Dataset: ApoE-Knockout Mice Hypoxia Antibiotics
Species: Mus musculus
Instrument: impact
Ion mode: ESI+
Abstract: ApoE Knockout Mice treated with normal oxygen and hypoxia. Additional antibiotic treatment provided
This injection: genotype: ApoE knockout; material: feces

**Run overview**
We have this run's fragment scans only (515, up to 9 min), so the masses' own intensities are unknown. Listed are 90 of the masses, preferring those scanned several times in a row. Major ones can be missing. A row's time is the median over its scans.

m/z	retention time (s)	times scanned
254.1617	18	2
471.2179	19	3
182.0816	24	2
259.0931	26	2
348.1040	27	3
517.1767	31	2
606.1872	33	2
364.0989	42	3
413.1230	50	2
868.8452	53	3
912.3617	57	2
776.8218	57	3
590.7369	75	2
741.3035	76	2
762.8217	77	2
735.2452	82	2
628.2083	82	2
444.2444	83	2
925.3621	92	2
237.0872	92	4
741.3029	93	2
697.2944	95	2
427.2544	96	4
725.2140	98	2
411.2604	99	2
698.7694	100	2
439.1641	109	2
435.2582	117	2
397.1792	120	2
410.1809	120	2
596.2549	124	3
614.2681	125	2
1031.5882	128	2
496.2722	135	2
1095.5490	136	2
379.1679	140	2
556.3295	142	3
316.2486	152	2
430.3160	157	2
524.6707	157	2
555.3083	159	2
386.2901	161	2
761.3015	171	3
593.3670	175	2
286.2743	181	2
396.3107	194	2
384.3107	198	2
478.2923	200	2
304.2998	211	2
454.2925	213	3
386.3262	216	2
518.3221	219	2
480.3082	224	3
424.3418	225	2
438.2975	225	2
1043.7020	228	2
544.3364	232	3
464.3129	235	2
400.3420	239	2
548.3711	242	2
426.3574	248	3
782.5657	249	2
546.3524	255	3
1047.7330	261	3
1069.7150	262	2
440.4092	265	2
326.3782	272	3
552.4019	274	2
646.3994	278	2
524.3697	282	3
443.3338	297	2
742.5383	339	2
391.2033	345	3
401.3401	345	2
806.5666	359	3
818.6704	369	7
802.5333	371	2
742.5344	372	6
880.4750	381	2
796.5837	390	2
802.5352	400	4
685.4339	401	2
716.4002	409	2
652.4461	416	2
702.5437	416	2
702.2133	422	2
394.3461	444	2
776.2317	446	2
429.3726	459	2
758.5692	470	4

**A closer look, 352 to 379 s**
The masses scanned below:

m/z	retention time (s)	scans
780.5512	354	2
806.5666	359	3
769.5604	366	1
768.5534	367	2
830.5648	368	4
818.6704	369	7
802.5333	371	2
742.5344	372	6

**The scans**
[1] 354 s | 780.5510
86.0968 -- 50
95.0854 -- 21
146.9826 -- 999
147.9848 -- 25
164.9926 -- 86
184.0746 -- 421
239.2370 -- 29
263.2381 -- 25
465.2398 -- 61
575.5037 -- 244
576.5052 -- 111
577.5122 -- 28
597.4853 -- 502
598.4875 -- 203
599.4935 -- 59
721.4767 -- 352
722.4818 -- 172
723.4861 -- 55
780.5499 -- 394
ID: A weak lead: PC 34:2, C42H80NO8P, [M+Na]+. Confidence 0.61.
Assigned peaks: 86.0968: C5H12N+; 146.9826: C2H5NaO4P+; 164.9926: C2H7NaO5P+; 465.2398: C23H39NaO6P+; 721.4767: C39H71NaO8P+ loss of C3H9N; 780.5499: C42H80NNaO8P+ (precursor)

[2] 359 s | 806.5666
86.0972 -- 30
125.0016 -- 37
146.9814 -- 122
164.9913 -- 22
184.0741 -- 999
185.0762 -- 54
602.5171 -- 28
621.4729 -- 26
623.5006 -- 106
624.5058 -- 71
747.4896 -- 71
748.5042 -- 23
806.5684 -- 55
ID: Ion C46H81NO8P+, likely [M+H]+ of C46H80NO8P; structure open. Confidence 0.88. Likely class: Glycerophospholipids.
Assigned peaks: 184.0741: C5H15NO4P+; 806.5684: C46H81NO8P+ (precursor)

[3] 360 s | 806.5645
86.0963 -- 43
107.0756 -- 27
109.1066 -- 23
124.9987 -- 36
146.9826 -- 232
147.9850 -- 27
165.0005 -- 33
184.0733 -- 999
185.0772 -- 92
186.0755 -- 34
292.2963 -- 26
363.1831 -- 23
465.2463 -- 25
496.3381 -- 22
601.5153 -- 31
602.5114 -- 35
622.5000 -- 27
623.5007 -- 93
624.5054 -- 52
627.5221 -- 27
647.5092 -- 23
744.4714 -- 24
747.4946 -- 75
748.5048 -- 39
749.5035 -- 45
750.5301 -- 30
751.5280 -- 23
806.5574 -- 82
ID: Ion C46H81NO8P+, likely [M+H]+ of C46H80NO8P; structure open. Confidence 0.91. Likely class: Glycerophospholipids.
Assigned peaks: 86.0963: C5H12N+; 184.0733: C5H15NO4P+; 747.4946: C43H72O8P+ loss of C3H9N

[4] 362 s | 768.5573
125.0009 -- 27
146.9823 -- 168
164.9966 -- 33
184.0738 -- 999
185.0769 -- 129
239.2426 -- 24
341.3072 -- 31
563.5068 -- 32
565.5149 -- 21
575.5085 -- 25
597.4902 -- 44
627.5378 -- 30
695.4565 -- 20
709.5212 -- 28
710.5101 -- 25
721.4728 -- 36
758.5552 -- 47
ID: Ion C43H79NO8P+, likely [M+H]+ of C43H78NO8P; structure open. Confidence 0.93. Likely class: Glycerophospholipids.
Assigned peaks: 184.0738: C5H15NO4P+

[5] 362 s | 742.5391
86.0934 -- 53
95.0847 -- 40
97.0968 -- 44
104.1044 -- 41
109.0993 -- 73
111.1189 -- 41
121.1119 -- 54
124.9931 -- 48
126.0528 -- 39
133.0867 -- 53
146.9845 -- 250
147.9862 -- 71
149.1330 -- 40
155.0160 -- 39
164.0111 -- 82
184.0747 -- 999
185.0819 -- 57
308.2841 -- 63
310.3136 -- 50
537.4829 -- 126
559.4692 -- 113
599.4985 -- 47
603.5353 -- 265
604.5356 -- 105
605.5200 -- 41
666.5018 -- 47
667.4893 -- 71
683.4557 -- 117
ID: Ion C41H77NO8P+, likely [M+H]+ of C41H76NO8P; structure open. Confidence 0.76. Likely class: Glycerophospholipids.
Assigned peaks: 95.0847: C7H11+; 146.9845: C4H4O4P+; 149.1330: C11H17+; 164.0111: C4H7NO4P+; 184.0747: C12H10NO+; 185.0819: C9H13O4+; 559.4692: C36H63O4+; 603.5353: C39H71O4+

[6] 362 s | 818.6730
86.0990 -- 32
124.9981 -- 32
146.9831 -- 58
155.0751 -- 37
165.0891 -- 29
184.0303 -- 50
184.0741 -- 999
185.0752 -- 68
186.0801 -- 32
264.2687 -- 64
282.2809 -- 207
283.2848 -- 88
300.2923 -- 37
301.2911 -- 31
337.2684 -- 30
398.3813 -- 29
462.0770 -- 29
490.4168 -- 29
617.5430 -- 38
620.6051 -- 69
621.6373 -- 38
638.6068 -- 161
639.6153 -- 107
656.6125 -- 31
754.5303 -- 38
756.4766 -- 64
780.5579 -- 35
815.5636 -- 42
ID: Tentative composition C45H93N3O7P+. Confidence 0.56.
Assigned peaks: 184.0741: C5H15NO4P+; 264.2687: C18H34N+; 638.6068: C40H80NO4+

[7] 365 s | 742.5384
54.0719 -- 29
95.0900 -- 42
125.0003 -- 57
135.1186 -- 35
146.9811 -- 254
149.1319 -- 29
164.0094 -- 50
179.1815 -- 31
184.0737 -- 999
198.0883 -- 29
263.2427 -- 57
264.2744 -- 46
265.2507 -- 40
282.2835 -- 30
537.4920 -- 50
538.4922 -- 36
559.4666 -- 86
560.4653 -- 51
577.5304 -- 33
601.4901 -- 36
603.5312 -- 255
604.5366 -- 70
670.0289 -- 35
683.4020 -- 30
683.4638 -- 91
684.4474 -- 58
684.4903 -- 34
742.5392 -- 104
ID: Tentative composition C39H78NNaO8P+. This scan alone may not settle the call. Confidence 0.64.
Assigned peaks: 146.9811: C2H5NaO4P+; 265.2507: C16H34NaO+; 560.4653: C33H63NNaO4+; 603.5312: C37H72NaO4+; 683.4638: C36H69NaO8P+ loss of C3H9N; 742.5392: C39H78NNaO8P+ (precursor)

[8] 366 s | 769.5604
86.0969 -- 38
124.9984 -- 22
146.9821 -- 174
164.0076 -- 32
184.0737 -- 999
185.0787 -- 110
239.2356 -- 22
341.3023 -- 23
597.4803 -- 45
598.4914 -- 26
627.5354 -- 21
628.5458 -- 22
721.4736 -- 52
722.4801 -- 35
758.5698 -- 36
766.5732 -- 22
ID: Tentative composition C43H79NO8P+.

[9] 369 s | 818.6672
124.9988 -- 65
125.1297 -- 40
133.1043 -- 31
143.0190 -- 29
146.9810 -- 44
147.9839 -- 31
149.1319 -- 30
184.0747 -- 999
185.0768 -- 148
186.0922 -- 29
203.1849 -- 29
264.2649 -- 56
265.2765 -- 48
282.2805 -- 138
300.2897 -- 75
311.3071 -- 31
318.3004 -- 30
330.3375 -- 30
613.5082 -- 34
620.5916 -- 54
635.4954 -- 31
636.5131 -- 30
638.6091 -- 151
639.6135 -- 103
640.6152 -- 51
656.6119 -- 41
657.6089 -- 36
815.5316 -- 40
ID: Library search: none. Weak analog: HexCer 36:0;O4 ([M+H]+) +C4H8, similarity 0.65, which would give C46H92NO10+. Formula: undetermined.

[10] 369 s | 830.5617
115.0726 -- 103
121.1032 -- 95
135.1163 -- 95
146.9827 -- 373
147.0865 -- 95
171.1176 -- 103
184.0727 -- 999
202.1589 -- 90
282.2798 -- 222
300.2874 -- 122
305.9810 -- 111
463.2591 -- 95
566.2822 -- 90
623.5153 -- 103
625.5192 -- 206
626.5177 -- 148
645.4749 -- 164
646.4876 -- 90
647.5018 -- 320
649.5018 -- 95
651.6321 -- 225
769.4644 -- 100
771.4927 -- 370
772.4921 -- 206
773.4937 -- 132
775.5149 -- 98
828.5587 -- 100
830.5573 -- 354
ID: Tentative composition C46H82NNaO8P+. Confidence 0.88. Likely class: Glycerophospholipids. This scan alone may not settle the call.
Assigned peaks: 135.1163: C10H15+; 146.9827: C2H5NaO4P+; 171.1176: C13H15+; 202.1589: C14H20N+; 282.2798: C18H36NO+; 566.2822: C27H46NNaO8P+; 771.4927: C43H73NaO8P+ loss of C3H9N; 772.4921: C42H72NNaO8P+ loss of C4H10; 773.4937: C42H73NNaO8P+•; 830.5573: C46H82NNaO8P+ (precursor)

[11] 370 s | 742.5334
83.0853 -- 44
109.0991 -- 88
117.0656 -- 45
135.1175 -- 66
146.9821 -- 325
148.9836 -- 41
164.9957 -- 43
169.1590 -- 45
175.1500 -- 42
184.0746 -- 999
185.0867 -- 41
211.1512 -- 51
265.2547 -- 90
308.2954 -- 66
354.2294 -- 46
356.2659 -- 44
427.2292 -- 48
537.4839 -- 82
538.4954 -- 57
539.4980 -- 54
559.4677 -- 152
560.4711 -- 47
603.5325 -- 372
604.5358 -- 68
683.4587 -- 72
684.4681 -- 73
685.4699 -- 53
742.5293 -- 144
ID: Tentative composition C41H77NO8P+.

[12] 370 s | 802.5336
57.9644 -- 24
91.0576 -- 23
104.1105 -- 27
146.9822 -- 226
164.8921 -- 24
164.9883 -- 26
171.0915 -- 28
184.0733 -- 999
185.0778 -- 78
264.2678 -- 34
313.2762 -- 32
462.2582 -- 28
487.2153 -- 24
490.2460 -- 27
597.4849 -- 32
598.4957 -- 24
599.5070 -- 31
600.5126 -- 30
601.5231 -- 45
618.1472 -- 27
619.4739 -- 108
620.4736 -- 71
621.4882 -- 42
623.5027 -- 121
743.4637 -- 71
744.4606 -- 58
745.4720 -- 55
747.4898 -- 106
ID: Ion C46H77NO8P+, likely [M+H]+ of C46H76NO8P; structure open. Confidence 0.76.
Assigned peaks: 184.0733: C5H15NO4P+; 619.4739: C41H63O4+; 743.4637: C43H68O8P+ loss of C3H9N; 744.4606: C42H67NO8P+ loss of C4H10

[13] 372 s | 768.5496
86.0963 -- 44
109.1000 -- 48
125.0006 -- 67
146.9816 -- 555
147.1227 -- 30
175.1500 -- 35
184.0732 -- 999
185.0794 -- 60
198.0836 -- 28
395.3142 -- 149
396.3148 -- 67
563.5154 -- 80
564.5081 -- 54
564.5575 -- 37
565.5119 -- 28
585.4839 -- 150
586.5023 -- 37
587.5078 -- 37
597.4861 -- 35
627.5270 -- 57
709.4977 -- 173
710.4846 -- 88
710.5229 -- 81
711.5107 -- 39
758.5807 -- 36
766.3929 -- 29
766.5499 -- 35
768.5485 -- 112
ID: Tentative composition C43H79NO8P+. Confidence 0.76. Likely class: Glycerophospholipids.
Assigned peaks: 86.0963: C5H12N+; 125.0006: C2H6O4P+; 184.0732: C5H15NO4P+; 395.3142: C24H43O4+; 563.5154: C33H72O4P+; 768.5485: C43H79NO8P+ (precursor)

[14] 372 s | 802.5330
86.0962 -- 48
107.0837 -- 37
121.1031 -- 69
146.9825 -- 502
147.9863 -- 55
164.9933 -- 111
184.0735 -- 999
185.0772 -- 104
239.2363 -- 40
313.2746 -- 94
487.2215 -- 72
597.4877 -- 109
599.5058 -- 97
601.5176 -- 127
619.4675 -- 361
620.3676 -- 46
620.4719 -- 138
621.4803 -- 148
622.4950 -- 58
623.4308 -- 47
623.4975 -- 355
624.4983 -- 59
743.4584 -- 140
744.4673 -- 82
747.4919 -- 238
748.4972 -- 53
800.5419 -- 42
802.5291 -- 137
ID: The ion is C44H78NNaO8P+. Confidence 0.94. Likely class: Glycerophospholipids.
Assigned peaks: 86.0962: C5H12N+; 146.9825: C2H5NaO4P+; 164.9933: C2H7NaO5P+; 313.2746: C19H37O3+; 487.2215: C25H37NaO6P+; 620.3676: C32H56NNaO7P+; 743.4584: C41H69NaO8P+ loss of C3H9N; 802.5291: C44H78NNaO8P+ (precursor)

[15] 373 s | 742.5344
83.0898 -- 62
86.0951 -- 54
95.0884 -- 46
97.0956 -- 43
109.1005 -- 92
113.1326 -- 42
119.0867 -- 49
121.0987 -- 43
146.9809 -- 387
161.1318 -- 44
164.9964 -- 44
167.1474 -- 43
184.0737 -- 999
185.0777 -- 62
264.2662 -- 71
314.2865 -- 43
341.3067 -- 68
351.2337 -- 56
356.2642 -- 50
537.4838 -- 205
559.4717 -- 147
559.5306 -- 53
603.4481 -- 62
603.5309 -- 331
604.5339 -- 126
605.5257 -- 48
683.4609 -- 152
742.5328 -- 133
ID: Tentative composition C39H78NNaO8P+. Confidence 0.59. Likely class: Glycerophospholipids.
Assigned peaks: 109.1005: C8H13+; 113.1326: C8H17+; 146.9809: C2H5NaO4P+; 161.1318: C12H17+; 264.2662: C16H35NNa+; 341.3067: C21H41O3+; 351.2337: C24H31O2+; 537.4838: C32H66NaO4+; 559.5306: C34H71O5+; 603.5309: C37H72NaO4+; 605.5257: C35H74O5P+; 683.4609: C36H69NaO8P+ loss of C3H9N; 742.5328: C39H78NNaO8P+ (precursor)

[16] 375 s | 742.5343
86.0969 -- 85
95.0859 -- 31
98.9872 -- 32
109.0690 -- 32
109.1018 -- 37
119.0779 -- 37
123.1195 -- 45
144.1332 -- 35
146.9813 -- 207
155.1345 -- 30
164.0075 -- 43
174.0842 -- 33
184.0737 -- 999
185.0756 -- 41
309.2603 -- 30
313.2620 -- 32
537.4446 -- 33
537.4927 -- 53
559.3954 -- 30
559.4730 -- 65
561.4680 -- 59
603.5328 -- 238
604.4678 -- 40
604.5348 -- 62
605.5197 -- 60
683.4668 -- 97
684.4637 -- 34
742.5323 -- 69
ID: Tentative composition C41H77NO8P+. Confidence 0.66.
Assigned peaks: 86.0969: C5H12N+; 184.0737: C5H15NO4P+; 559.4730: C36H63O4+; 561.4680: C39H61O2+; 603.5328: C39H71O4+; 683.4668: C38H68O8P+ loss of C3H9N; 742.5323: C41H77NO8P+ (precursor)

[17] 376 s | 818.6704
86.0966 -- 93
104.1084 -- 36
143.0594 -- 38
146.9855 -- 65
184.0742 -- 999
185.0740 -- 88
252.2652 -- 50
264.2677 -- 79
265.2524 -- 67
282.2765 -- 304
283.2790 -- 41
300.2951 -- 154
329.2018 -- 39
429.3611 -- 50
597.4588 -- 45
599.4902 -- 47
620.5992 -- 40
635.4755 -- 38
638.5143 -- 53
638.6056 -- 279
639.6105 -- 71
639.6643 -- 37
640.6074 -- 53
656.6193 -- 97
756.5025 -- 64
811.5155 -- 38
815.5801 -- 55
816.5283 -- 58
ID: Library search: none. Formula: undetermined. Precursor loses C6H12O6 to 638.6056. Fragments with one fitting formula: 86.0966 C5H12N+.

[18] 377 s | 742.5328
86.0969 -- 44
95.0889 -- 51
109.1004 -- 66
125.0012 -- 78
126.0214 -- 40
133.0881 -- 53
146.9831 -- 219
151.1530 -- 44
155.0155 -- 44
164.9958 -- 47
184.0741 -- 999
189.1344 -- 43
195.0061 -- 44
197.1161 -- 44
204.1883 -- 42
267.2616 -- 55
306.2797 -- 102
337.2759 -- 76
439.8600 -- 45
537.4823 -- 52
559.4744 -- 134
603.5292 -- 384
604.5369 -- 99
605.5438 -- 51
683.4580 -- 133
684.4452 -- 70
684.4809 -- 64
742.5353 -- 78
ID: Ion C41H77NO8P+, likely [M+H]+ of C41H76NO8P; structure open. Confidence 0.78. Likely class: Glycerophospholipids. This scan alone may not settle the call.
Assigned peaks: 86.0969: C5H12N+; 109.1004: C8H13+; 164.9958: C4H6O5P+; 184.0741: C5H15NO4P+; 195.0061: C5H8O6P+; 197.1161: C11H17O3+; 306.2797: C20H36NO+; 742.5353: C41H77NO8P+ (precursor)

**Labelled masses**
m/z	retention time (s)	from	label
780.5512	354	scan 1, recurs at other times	tentatively PC 34:2, C42H80NO8P [M+Na]+ (perhaps background, or a peak's tail)
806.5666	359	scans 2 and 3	probably C46H80NO8P [M+H]+
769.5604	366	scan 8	perhaps an isotope peak of C43H79NO8P+
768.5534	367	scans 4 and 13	probably C43H78NO8P [M+H]+
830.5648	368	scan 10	tentatively C46H82NNaO8P+
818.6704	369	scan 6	tentatively C45H93N3O7P+
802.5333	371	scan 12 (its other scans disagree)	probably C46H76NO8P [M+H]+
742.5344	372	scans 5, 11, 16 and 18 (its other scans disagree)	probably C41H76NO8P [M+H]+